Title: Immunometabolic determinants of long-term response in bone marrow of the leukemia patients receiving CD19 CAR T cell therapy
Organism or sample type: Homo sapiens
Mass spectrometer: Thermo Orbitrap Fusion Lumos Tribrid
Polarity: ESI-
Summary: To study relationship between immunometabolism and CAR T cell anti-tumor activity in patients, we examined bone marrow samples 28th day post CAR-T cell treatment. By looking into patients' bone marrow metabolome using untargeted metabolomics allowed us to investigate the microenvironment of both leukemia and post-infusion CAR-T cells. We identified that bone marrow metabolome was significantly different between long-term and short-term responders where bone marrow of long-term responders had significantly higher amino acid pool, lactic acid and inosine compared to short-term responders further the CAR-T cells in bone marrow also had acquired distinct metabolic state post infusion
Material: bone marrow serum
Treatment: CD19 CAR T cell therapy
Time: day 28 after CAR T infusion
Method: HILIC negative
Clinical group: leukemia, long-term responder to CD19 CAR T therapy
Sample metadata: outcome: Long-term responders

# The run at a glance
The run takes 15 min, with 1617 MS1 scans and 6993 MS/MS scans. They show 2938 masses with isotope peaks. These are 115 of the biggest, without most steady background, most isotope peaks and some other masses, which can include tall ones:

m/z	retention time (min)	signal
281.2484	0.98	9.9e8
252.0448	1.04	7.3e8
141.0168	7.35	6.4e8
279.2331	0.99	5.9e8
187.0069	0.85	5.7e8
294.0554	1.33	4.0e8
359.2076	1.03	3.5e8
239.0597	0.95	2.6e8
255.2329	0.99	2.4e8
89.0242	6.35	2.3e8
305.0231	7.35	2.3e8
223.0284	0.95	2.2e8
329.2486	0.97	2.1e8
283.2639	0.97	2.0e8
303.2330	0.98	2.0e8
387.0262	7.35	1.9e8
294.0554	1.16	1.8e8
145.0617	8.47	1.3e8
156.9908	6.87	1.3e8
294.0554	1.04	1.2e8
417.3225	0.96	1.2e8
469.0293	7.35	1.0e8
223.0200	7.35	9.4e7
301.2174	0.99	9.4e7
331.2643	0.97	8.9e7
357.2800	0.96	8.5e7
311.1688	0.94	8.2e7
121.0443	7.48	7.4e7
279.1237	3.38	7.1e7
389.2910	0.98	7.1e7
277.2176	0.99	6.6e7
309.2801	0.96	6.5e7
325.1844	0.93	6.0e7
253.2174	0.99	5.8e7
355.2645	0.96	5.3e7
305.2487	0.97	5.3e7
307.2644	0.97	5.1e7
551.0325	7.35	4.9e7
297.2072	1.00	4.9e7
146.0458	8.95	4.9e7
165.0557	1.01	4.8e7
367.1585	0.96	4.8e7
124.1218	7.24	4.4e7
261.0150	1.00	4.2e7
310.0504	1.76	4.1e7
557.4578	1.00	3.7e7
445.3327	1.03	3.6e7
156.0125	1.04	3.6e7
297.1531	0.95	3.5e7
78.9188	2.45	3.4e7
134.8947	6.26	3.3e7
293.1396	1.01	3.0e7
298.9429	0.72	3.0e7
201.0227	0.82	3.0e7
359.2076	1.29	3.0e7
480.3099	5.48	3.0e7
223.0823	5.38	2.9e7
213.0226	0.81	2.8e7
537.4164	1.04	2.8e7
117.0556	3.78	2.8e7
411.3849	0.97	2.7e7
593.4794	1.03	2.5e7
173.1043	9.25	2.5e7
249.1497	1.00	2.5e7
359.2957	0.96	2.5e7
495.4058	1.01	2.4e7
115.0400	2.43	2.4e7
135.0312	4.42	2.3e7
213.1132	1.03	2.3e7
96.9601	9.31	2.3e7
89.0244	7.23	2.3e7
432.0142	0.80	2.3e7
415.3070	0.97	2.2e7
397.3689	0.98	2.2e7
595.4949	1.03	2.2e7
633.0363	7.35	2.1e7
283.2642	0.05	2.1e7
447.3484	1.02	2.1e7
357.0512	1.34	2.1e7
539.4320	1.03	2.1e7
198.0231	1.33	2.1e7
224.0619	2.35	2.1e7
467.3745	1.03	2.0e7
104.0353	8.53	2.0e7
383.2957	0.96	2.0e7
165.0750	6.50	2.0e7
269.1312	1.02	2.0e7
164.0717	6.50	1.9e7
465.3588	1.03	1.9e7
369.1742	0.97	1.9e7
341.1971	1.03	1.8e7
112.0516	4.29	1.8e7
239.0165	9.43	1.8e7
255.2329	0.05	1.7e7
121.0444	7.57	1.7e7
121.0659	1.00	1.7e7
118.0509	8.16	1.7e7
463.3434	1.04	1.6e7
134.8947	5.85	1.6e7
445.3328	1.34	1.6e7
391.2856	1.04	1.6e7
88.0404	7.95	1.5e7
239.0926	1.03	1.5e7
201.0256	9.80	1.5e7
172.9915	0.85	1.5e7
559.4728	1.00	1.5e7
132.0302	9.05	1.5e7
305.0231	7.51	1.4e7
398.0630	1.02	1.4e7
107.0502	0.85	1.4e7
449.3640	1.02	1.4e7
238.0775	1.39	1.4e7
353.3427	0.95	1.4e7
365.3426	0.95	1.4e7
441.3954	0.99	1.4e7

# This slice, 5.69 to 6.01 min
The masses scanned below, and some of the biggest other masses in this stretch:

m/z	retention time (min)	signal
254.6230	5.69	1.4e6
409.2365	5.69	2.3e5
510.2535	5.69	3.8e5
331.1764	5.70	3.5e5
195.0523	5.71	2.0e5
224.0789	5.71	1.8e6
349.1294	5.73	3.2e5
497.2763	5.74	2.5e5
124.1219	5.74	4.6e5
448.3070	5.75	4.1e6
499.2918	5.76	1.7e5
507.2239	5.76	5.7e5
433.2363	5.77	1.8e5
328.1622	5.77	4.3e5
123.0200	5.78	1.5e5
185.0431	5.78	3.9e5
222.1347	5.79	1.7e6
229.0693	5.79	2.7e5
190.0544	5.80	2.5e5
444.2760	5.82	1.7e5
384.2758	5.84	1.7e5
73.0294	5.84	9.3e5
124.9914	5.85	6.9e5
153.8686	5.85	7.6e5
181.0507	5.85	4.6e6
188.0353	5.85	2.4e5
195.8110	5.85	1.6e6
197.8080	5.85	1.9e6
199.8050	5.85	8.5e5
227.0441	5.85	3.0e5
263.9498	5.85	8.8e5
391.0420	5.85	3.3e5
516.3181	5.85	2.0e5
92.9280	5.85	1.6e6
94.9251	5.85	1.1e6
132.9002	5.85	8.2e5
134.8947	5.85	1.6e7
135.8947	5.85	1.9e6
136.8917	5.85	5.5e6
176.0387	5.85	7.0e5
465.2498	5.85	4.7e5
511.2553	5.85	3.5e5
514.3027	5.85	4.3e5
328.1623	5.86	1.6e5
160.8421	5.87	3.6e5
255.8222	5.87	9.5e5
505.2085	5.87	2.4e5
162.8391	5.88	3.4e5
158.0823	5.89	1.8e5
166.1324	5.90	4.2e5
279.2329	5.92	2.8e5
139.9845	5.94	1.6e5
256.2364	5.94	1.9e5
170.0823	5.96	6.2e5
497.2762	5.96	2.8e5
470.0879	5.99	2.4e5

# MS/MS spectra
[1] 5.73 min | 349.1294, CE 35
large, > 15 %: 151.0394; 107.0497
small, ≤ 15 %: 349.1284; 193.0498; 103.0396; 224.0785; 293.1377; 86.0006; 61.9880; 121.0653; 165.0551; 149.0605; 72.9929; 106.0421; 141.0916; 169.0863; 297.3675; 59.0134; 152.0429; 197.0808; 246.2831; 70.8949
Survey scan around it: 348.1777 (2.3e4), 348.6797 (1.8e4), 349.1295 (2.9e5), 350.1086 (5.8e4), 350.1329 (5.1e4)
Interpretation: Ion formula probably C18H21O7-.
Peaks:
- 103.0396 = C4H7O3-
- 107.0497 = C7H7O-
- 151.0394 = C8H7O3-
- 193.0498 = C10H9O4-
- 349.1284 = precursor

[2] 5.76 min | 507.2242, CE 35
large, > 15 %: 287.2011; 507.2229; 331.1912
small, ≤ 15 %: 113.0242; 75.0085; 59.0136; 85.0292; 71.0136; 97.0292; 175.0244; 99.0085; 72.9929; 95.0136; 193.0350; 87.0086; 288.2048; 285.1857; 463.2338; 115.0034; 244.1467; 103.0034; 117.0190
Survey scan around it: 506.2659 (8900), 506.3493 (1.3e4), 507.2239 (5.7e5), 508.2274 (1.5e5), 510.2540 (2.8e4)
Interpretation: Likely formula C26H36O10 ([M-H]-, ion C26H35O10-).
Peaks:
- 59.0136 = C2H3O2-
- 71.0136 = C3H3O2-
- 75.0085 = C2H3O3-
- 85.0292 = C4H5O2-
- 97.0292 = C5H5O2-
- 113.0242 = C5H5O3-
- 287.2011 = C19H27O2-
- 507.2229 = precursor

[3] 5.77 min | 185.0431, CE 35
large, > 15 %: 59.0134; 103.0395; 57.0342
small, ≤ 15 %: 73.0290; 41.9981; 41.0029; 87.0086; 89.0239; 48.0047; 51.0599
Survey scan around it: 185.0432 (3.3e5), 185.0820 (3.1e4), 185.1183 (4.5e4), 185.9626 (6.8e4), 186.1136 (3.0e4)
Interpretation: Likely formula C5H10O3 ([M-H+HCOONa]-, ion C6H10NaO5-). This ion alone may not settle the call.
Peaks:
- 41.0029 = C2HO-
- 57.0342 = C3H5O-
- 59.0134 = C2H3O2-
- 73.0290 = C3H5O2-
- 87.0086 = C3H3O3-
- 103.0395 = C4H7O3-

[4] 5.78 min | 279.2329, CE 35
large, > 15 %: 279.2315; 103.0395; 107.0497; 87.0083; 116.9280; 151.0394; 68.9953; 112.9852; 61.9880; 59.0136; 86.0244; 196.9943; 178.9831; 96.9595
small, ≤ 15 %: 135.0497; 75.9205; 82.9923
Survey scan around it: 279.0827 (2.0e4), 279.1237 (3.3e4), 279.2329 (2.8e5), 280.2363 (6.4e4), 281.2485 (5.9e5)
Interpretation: Ion formula probably C18H31O2-. Some main peaks are unassigned, so the spectrum may be mixed.

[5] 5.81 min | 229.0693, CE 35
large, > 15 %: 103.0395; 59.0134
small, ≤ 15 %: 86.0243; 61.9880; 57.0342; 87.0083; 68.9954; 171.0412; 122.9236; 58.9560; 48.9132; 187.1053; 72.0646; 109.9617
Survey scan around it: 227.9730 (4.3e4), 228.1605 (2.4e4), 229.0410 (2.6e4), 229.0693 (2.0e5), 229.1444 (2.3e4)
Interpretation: By mass alone: 103.0395 C4H7O3-, 87.0083 C3H3O3-, 86.0243 C3H4NO2-, 59.0134 C2H3O2-, 57.0342 C3H5O-. No formula scored well. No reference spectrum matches.

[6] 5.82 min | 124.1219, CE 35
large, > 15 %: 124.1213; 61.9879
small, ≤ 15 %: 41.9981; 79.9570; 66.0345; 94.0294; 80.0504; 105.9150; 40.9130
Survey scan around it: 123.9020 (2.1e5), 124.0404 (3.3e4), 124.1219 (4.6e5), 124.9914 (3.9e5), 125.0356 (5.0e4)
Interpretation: No formula scored well. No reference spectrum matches.

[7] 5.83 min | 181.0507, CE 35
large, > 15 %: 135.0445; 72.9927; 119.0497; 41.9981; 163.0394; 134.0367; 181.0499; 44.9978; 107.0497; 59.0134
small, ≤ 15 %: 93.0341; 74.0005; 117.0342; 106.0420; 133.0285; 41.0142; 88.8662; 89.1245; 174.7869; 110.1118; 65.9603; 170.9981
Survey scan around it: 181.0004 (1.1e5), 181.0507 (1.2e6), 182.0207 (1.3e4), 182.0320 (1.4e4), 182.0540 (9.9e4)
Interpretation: Level 3: C9H10O4 | [M-H]- | Hydroxyphenyllactic acid or isomer | O=C(O)C(O)Cc1ccc(O)cc1 The spectrum does not separate it from 4-Hydroxyphenyllactic acid (CC(O)(C(=O)O)c1ccc(O)cc1).
Peaks:
- 44.9978 = CHO2-
- 72.9927 = C2HO3-
- 93.0341 = C6H5O-
- 107.0497 = C7H7O-
- 117.0342 = C8H5O-
- 119.0497 = C8H7O-
- 134.0367 = C8H6O2-•
- 135.0445 = C8H7O2-
- 163.0394 = C9H7O3-
- 181.0499 = precursor

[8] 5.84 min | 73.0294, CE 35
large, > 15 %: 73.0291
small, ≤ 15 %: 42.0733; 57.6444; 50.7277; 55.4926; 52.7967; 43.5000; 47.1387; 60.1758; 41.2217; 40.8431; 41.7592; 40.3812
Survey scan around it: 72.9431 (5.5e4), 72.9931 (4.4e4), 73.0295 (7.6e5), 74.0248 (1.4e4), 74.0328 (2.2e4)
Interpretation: Composition C3H5O2-; not identified further. A better scan would help confirm this.

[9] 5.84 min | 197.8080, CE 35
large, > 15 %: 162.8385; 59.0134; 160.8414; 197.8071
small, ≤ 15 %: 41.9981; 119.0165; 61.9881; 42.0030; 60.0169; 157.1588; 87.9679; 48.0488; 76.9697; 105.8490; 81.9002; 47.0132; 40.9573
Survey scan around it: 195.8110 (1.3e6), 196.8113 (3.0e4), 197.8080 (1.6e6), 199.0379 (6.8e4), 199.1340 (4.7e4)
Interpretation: Likely inorganic or metal-containing ion. A better scan would help confirm this.

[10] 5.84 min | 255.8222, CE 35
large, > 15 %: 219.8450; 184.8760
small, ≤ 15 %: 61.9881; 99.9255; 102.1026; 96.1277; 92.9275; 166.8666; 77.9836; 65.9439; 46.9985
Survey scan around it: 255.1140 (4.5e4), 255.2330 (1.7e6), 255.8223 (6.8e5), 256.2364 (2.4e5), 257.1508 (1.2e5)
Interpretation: Likely inorganic or metal-containing ion. A better scan would help confirm this. The spectrum may be mixed.

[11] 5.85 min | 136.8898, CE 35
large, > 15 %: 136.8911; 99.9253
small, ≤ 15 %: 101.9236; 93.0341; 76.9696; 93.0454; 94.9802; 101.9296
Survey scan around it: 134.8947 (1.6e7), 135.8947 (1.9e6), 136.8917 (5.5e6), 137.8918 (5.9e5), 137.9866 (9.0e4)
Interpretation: Likely inorganic or metal-containing ion.

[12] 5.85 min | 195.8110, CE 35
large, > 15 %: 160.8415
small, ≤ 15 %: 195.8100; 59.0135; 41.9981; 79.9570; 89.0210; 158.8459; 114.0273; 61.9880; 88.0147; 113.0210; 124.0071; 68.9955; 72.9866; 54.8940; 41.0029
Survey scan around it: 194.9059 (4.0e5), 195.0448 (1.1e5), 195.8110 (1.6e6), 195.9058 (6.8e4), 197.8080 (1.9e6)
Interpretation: Likely inorganic or metal-containing ion. A better scan would help confirm this.

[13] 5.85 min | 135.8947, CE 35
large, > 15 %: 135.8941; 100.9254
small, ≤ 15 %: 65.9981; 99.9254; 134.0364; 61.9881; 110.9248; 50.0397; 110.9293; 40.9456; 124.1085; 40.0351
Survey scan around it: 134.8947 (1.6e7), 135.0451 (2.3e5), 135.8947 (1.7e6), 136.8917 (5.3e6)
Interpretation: Likely inorganic or metal-containing ion.

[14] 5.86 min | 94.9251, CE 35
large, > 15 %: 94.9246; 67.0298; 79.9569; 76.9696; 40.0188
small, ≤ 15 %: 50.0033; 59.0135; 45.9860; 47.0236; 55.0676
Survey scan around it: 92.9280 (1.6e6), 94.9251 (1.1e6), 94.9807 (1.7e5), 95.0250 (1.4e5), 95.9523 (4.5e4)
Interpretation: Likely inorganic or metal-containing ion.

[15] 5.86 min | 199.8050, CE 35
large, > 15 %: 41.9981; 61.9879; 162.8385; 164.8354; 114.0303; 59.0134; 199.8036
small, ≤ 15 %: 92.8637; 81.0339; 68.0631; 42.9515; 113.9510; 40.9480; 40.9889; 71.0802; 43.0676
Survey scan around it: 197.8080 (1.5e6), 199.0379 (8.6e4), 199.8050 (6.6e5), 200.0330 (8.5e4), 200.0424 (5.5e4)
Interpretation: Likely inorganic or metal-containing ion. A better scan would help confirm this.

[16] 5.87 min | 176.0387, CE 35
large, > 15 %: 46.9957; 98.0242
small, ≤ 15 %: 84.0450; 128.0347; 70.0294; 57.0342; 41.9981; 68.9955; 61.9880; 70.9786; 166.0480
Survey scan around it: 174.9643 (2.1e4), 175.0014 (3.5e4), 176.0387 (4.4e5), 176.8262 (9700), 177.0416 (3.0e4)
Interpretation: [M-H]-, C6H11NO3S, O=C(O)C(CCSC)N=CO, N-formyl-l-methionine [level 2].
Peaks:
- 41.9981 = CNO-
- 46.9957 = CH3S-
- 57.0342 = C3H5O-
- 70.0294 = C3H4NO-
- 84.0450 = C4H6NO-
- 98.0242 = C4H4NO2-
- 128.0347 = C5H6NO3-

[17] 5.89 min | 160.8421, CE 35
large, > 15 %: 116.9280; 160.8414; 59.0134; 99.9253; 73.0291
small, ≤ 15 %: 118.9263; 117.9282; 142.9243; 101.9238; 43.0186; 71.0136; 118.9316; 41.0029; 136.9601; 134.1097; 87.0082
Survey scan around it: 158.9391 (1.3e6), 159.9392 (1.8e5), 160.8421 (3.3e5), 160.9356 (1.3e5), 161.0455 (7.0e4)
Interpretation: No formula scored well. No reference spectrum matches.

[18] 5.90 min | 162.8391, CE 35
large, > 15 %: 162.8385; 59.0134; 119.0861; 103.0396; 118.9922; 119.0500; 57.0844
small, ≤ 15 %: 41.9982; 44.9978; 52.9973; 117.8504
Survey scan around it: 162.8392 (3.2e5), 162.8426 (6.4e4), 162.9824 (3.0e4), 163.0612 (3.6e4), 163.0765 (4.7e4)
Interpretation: No formula scored well. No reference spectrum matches.

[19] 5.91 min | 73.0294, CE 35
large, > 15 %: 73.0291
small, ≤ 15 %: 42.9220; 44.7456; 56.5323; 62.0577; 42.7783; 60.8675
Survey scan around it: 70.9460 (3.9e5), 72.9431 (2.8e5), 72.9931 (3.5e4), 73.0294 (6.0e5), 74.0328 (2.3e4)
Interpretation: Composition C3H5O2-; not identified further. A better scan would help confirm this.

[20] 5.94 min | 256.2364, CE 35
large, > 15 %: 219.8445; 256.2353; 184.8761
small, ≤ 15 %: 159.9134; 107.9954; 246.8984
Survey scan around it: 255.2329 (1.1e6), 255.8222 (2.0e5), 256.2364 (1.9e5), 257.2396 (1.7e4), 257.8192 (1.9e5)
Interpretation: Ion formula probably C16H31O2-. The selected precursor is its M+1 isotope peak. The spectrum may be mixed.

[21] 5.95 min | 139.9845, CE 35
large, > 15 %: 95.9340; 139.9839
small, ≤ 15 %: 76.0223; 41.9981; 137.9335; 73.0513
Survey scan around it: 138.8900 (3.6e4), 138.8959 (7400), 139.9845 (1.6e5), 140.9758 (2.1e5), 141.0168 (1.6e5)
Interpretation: Likely formula C2H7NO2S2 ([M-H]-, ion C2H6NO2S2-).
Peaks:
- 41.9981 = CNO-
- 76.0223 = C2H6NS-
- 139.9839 = precursor
Ranked candidates for C2H7NO2S2 [M-H]-:
- Thiotaurine, NCCS(=O)(O)=S 0.22
- [hydroxysulfonothioyl(methyl)amino]methane, CN(C)S(=O)(O)=S 0.06
- other 0.72

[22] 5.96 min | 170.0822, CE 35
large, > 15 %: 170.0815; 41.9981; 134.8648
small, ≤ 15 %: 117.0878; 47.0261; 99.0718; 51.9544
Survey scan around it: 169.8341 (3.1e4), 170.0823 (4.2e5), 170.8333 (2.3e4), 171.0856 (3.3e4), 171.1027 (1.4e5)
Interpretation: Ion formula probably C8H12NO3-.

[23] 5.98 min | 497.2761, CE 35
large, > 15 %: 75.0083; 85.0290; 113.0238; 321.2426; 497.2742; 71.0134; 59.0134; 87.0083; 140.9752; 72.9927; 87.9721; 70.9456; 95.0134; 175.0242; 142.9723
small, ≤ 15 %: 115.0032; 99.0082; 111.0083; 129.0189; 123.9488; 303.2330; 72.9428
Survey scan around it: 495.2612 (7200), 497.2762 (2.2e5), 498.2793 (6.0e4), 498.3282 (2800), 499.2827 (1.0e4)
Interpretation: Likely formula C26H42O9 ([M-H]-, ion C26H41O9-).
Peaks:
- 59.0134 = C2H3O2-
- 71.0134 = C3H3O2-
- 72.9927 = C2HO3-
- 75.0083 = C2H3O3-
- 85.0290 = C4H5O2-
- 87.0083 = C3H3O3-
- 95.0134 = C5H3O2-
- 99.0082 = C4H3O3-
- 111.0083 = C5H3O3-
- 113.0238 = C5H5O3-
- 115.0032 = C4H3O4-
- 129.0189 = C5H5O4-
- 175.0242 = C6H7O6-
- 321.2426 = C20H33O3-
- 497.2742 = precursor

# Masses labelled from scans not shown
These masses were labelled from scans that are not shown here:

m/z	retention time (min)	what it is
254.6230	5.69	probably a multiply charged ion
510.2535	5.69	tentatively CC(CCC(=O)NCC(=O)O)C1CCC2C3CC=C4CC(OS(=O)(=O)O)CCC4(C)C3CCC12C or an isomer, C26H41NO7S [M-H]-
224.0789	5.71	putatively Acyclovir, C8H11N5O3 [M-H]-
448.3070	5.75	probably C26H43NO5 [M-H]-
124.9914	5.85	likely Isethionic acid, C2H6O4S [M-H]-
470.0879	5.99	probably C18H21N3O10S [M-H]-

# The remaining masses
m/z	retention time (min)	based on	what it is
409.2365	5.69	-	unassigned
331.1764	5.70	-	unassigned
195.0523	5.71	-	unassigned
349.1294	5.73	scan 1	tentatively C18H21O7-
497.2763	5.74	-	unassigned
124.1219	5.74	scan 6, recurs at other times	unassigned (perhaps background, or a peak's tail)
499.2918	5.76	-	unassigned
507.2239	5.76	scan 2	probably C26H36O10 [M-H]-
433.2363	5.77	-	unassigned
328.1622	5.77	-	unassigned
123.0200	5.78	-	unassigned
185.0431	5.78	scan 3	probably C5H10O3 [M-H+HCOONa]-
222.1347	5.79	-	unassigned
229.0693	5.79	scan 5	unassigned
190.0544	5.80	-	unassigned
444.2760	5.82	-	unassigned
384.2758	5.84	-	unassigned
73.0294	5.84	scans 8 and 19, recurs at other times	probably C3H5O2- (perhaps background, or a peak's tail)
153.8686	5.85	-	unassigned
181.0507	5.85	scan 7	tentatively Hydroxyphenyllactic acid or an isomer, C9H10O4 [M-H]-
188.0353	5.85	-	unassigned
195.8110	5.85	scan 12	probably an inorganic or metal-containing ion
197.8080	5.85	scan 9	probably an inorganic or metal-containing ion
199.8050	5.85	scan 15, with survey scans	probably an isotope peak of 197.8080
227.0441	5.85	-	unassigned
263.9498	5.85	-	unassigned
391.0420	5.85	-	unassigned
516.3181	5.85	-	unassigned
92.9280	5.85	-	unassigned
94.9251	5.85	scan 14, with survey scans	probably an isotope peak of 92.9280
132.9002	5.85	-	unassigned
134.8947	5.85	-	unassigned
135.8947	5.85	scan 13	probably an inorganic or metal-containing ion
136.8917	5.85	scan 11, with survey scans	probably an isotope peak of 134.8947
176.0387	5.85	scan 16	putatively N-formyl-l-methionine, C6H11NO3S [M-H]-
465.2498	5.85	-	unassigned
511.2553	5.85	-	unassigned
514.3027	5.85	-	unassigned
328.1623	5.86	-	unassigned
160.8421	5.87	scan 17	unassigned
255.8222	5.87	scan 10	probably an inorganic or metal-containing ion
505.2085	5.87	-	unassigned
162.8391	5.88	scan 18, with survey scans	probably an isotope peak of 160.8421
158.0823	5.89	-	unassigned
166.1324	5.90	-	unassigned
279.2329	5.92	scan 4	tentatively C18H31O2- (the spectrum may be mixed)
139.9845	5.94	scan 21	probably C2H7NO2S2 [M-H]-
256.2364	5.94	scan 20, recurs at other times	perhaps an isotope peak of C16H31O2- (perhaps background, or a peak's tail)
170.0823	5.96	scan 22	tentatively C8H12NO3-
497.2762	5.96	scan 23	probably C26H42O9 [M-H]-